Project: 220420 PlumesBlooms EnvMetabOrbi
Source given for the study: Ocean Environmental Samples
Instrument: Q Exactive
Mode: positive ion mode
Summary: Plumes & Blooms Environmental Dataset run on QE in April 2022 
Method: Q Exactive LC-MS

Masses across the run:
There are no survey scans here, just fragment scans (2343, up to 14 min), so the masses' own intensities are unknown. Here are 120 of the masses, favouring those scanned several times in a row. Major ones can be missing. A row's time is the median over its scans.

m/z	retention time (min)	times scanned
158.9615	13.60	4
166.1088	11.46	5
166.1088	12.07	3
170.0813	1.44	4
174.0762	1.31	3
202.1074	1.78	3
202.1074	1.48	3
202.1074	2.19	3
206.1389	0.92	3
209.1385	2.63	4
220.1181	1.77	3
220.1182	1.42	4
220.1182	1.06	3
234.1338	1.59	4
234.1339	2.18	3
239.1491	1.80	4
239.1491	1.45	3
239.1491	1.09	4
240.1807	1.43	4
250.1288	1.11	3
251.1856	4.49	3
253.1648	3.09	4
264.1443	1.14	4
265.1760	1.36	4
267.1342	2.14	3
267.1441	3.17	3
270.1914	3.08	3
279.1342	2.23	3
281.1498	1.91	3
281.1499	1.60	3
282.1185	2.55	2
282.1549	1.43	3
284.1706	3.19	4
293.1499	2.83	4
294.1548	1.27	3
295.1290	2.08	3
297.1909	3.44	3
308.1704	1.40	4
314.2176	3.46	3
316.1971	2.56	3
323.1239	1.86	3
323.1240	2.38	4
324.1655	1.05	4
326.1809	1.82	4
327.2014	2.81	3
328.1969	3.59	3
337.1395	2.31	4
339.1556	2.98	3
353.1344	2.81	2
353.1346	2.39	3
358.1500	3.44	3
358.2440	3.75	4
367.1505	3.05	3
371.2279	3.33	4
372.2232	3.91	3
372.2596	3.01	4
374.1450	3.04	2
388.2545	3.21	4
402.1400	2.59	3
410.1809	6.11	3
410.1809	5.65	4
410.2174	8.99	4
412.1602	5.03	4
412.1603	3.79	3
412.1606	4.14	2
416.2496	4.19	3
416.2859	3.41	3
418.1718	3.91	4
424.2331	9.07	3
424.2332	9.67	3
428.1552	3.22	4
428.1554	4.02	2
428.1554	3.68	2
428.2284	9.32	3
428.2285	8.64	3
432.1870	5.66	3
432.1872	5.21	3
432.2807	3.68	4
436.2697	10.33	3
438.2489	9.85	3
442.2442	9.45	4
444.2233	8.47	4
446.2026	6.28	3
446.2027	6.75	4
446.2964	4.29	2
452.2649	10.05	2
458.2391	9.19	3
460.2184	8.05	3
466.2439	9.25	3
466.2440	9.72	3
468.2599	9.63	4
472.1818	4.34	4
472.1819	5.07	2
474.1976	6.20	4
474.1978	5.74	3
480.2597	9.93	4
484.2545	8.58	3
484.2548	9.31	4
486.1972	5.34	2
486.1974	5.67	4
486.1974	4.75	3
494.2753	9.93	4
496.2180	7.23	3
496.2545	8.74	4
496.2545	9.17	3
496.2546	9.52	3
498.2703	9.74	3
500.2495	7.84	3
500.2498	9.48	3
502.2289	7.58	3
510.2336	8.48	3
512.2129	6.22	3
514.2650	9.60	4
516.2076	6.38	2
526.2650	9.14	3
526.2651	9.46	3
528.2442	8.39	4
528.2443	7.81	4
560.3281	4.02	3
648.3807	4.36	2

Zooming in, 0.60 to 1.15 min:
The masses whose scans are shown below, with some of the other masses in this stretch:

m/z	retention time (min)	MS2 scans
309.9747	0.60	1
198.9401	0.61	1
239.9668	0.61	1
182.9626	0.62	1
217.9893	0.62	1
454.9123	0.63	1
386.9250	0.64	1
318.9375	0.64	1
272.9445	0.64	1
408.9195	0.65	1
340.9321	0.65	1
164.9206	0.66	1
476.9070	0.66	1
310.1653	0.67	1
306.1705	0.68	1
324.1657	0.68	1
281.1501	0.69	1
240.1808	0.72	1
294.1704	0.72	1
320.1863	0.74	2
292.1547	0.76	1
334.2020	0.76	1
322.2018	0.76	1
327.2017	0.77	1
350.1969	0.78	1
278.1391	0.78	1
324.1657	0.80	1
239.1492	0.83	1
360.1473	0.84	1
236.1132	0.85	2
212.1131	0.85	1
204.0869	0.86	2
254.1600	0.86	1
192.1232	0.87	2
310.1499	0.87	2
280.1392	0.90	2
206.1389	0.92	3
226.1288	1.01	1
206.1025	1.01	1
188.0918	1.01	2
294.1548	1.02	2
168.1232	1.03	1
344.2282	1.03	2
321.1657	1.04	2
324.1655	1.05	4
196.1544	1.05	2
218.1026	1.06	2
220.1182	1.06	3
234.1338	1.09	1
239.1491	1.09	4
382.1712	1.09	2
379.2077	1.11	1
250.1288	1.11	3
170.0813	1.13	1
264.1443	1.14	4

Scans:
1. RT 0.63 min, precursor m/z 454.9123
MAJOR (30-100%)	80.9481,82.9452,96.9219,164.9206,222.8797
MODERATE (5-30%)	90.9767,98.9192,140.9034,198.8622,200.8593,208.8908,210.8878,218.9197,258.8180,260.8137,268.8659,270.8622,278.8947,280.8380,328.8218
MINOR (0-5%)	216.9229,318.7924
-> Likely inorganic or metal-containing ion. (p = 0.80)

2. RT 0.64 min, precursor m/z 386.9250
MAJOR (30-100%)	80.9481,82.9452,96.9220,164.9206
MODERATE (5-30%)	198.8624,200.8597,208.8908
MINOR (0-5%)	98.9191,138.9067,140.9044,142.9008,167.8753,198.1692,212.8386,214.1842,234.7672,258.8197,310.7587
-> Likely inorganic or metal-containing ion. (p = 0.80)

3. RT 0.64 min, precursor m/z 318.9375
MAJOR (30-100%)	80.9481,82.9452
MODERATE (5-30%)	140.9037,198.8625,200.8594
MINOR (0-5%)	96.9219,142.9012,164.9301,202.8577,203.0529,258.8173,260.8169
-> Likely inorganic or metal-containing ion. (p = 0.80)

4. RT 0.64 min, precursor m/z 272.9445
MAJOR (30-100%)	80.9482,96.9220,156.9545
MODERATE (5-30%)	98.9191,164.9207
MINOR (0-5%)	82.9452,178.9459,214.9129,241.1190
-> Likely inorganic or metal-containing ion. (p = 0.80)

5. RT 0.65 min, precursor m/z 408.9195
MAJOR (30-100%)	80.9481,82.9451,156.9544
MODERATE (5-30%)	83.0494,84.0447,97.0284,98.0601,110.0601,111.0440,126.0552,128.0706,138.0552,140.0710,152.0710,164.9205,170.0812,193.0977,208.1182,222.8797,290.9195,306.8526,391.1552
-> Likely inorganic or metal-containing ion. A better scan would help confirm this. (p = 0.78)

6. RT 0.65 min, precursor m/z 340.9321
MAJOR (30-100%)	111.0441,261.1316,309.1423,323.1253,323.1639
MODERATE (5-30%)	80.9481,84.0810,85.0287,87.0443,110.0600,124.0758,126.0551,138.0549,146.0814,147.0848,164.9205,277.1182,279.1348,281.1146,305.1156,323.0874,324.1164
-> Likely inorganic or metal-containing ion. A better scan would help confirm this. (p = 0.78)

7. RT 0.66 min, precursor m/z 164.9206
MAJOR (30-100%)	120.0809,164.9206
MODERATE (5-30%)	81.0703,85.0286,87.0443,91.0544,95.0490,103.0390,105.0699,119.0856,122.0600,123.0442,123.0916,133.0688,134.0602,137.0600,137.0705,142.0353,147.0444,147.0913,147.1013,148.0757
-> No confident match or formula.

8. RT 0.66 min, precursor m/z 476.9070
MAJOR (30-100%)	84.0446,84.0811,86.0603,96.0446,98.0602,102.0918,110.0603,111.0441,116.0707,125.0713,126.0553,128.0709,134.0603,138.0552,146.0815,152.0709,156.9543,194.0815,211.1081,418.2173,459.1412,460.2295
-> Likely inorganic or metal-containing ion. A better scan would help confirm this. (p = 0.77)

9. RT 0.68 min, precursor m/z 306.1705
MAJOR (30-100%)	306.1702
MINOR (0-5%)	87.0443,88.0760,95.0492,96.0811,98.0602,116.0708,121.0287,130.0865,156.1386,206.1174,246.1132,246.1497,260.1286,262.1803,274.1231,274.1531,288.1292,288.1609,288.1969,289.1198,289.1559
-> Assigned product ions: 156.1386 C9H18NO+, 130.0865 C6H12NO2+, 96.0811 C6H10N+. Ion formula C17H24NO4+; adduct and structure open. (p = 0.99)

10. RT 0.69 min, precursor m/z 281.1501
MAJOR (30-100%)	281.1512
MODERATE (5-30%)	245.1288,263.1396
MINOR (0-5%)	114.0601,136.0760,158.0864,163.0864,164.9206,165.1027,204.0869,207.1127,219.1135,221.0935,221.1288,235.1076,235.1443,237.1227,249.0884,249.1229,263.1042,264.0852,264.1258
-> Ion formula C14H21N2O4+; adduct and structure open. (p = 0.99)

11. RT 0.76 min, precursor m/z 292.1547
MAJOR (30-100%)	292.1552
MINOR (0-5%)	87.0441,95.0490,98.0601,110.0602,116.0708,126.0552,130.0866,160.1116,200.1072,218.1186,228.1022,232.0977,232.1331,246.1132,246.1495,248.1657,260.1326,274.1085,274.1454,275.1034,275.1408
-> Assigned ions: 232.1331 C14H18NO2+, 160.1116 C11H14N+, 130.0866 C6H12NO2+. Ion formula C16H22NO4+; adduct and structure open. (p = 0.99)

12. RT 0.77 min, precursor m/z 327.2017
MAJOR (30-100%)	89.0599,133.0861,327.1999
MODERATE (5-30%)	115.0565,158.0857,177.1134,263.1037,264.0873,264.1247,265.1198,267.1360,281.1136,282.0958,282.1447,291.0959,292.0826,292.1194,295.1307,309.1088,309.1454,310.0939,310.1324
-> Assigned ions: 177.1134 C8H17O4+, 133.0861 C6H13O3+, 89.0599 C4H9O2+. [M+H]+ of C14H30O8; best candidate, uncertain: heptaethylene glycol, OCCOCCOCCOCCOCCOCCOCCO.

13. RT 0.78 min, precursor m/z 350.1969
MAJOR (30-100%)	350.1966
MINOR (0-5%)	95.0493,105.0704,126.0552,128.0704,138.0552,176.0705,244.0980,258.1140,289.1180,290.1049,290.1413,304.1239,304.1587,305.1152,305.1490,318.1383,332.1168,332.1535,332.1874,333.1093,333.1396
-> Mass differences fit H2O to 332.1874. Best ion formula, uncertain: C19H28NO5+. A better scan would help confirm this.

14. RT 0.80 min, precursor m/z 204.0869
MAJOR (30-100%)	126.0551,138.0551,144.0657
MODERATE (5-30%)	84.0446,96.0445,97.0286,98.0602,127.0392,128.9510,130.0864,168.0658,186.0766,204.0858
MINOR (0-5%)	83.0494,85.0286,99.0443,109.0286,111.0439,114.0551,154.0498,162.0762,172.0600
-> Fragment formulas: 144.0657 C6H10NO3+, 138.0551 C7H8NO2+, 126.0551 C6H8NO2+. Ion formula C8H14NO5+; adduct and structure open. Possibly formed in the source. (p = 1.00)

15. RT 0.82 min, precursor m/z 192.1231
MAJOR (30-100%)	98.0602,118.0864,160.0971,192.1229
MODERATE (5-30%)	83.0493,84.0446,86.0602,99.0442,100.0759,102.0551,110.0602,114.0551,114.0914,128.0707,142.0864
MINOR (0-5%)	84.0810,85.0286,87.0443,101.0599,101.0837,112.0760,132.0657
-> Ion formula C8H18NO4+; adduct and structure open. (p = 1.00) Class: Organooxygen compounds.

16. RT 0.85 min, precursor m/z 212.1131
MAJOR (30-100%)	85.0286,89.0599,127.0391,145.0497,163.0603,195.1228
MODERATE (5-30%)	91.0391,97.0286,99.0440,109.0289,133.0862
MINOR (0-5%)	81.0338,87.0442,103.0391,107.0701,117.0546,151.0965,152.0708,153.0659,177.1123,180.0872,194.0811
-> Peaks explained: 145.0497 C6H9O4+, 85.0286 C4H5O2+. Ion C7H18NO6+, likely [M+NH4]+ of C7H14O6; structure open. (p = 0.97). Class: Organooxygen compounds.
Candidates for C7H14O6 [M+NH4]+, with the chance of each:
- Methyl beta-galactoside, COC1OC(CO)C(O)C(O)C1O 0.50
- 1-(5-hydroxy-4-methoxy-1,3-dioxan-2-yl)ethane-1,2-diol, COC1OC(C(O)CO)OCC1O 0.11
- other 0.39

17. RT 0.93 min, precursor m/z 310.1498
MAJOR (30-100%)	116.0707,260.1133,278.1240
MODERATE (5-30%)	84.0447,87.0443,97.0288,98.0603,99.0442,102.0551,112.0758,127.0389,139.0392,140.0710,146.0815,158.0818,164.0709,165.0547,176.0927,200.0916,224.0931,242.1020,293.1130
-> Assigned product ions: 278.1240 C11H20NO7+, 260.1133 C11H18NO6+, 242.1020 C11H16NO5+, 116.0707 C5H10NO2+, 102.0551 C4H8NO2+, 87.0443 C4H7O2+. Ion C12H24NO8+, likely [M+H]+ of C12H23NO8; structure open. (p = 0.97) Class: Organooxygen compounds.

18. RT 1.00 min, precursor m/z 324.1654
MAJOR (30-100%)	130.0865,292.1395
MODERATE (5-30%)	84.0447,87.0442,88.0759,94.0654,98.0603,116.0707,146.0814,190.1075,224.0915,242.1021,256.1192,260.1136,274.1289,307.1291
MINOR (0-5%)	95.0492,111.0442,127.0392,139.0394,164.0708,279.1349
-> Assigned product ions: 292.1395 C12H22NO7+, 130.0865 C6H12NO2+. Ion C13H26NO8+, likely [M+H]+ of C13H25NO8; structure open. (p = 0.96) Class: Organooxygen compounds.

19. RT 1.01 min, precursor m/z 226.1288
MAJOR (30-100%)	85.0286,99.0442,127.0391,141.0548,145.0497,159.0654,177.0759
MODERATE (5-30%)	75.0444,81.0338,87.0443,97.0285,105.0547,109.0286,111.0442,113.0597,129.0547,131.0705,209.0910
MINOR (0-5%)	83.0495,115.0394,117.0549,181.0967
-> Peaks explained: 159.0654 C7H11O4+, 85.0286 C4H5O2+. Ion C8H20NO6+, likely [M+NH4]+ of C8H16O6; structure open. (p = 1.00) Class: Organooxygen compounds.

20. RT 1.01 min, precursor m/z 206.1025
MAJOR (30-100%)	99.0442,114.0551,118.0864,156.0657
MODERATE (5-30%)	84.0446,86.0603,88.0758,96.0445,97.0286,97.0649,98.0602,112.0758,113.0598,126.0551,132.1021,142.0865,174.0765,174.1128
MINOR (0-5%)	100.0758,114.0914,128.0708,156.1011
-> Assigned ions: 156.0657 C7H10NO3+, 118.0864 C5H12NO2+, 114.0551 C5H8NO2+. Ion formula C8H16NO5+; adduct and structure open. (p = 1.00)

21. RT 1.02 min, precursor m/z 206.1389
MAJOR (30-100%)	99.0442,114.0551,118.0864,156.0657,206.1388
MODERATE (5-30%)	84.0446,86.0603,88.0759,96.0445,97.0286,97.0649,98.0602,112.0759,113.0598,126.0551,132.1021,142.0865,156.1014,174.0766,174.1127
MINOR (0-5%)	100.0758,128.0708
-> Mass differences fit CH4O to 174.1127. Ion formula C9H20NO4+; adduct and structure open. (p = 0.94)

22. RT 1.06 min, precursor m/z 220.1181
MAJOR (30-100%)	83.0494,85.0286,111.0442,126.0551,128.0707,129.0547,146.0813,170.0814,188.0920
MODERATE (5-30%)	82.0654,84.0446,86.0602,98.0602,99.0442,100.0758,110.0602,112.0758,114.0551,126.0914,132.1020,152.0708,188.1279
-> Ion formula C9H18NO5+; adduct and structure open. (p = 1.00) Class: Organooxygen compounds.

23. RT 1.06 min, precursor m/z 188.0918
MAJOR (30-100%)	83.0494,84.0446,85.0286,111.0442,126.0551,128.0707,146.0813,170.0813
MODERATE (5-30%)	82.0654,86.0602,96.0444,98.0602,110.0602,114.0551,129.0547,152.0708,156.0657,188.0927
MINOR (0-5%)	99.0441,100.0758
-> Ion formula C8H14NO4+; adduct and structure open. (p = 1.00) Class: Organooxygen compounds. Possibly formed in the source.

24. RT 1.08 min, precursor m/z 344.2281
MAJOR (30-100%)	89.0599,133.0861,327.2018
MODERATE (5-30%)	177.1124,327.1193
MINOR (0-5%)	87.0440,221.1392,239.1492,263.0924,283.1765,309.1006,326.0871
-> C14H30O8, seen as [M+NH4]+; assigned to heptaethylene glycol, OCCOCCOCCOCCOCCOCCOCCO. (p = 0.95). Class: Organooxygen compounds.
Candidates for C14H30O8 [M+NH4]+, with the chance of each:
- heptaethylene glycol, OCCOCCOCCOCCOCCOCCOCCO 0.95
- other 0.05

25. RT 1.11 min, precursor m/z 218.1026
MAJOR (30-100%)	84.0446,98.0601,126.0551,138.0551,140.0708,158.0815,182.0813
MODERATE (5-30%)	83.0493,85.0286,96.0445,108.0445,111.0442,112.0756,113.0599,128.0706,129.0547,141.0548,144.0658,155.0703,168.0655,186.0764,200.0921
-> Ion formula C9H16NO5+; adduct and structure open. (p = 1.00)

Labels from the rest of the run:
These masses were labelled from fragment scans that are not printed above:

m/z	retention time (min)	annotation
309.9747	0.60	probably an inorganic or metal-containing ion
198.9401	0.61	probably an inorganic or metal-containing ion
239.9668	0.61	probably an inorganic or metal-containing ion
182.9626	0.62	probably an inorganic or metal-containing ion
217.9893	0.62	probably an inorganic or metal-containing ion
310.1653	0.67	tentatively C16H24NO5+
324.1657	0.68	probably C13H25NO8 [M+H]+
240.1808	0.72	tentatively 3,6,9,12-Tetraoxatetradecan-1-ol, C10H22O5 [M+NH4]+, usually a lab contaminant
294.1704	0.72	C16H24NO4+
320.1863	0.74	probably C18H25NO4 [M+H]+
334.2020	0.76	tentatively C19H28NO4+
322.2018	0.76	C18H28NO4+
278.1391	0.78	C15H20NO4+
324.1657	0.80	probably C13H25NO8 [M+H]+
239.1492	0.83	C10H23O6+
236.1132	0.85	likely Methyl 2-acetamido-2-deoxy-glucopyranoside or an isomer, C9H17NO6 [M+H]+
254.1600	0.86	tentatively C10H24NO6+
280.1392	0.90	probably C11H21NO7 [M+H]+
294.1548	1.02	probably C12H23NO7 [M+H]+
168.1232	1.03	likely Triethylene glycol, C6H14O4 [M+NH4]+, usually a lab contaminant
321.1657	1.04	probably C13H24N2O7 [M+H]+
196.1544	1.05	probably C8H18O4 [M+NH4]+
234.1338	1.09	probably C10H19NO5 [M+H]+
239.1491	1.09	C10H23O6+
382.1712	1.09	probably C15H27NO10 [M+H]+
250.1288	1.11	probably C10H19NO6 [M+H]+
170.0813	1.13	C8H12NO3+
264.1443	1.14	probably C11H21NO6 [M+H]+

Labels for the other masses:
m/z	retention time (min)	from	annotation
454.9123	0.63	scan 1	probably an inorganic or metal-containing ion
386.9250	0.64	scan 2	probably an inorganic or metal-containing ion
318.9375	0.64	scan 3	probably an inorganic or metal-containing ion
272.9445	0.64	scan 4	probably an inorganic or metal-containing ion
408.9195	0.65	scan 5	probably an inorganic or metal-containing ion
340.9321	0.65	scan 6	probably an inorganic or metal-containing ion
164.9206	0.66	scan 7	not assigned
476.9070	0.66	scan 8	probably an inorganic or metal-containing ion
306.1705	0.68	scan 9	C17H24NO4+
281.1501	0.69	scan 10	C14H21N2O4+
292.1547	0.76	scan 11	C16H22NO4+
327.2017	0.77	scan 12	tentatively heptaethylene glycol, C14H30O8 [M+H]+, usually a lab contaminant
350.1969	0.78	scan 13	tentatively C19H28NO5+
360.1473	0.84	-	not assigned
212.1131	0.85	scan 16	probably C7H14O6 [M+NH4]+
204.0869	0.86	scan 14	C8H14NO5+
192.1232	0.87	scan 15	C8H18NO4+
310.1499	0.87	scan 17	probably C12H23NO8 [M+H]+
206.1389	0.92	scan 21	C9H20NO4+
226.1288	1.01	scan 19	probably C8H16O6 [M+NH4]+
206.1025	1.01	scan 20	C8H16NO5+
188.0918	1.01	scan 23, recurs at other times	C8H14NO4+ (perhaps background, or a peak's tail)
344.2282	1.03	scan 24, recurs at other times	heptaethylene glycol, C14H30O8 [M+NH4]+, usually a lab contaminant (perhaps background, or a peak's tail)
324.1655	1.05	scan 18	probably C13H25NO8 [M+H]+
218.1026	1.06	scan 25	C9H16NO5+
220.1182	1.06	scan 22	C9H18NO5+
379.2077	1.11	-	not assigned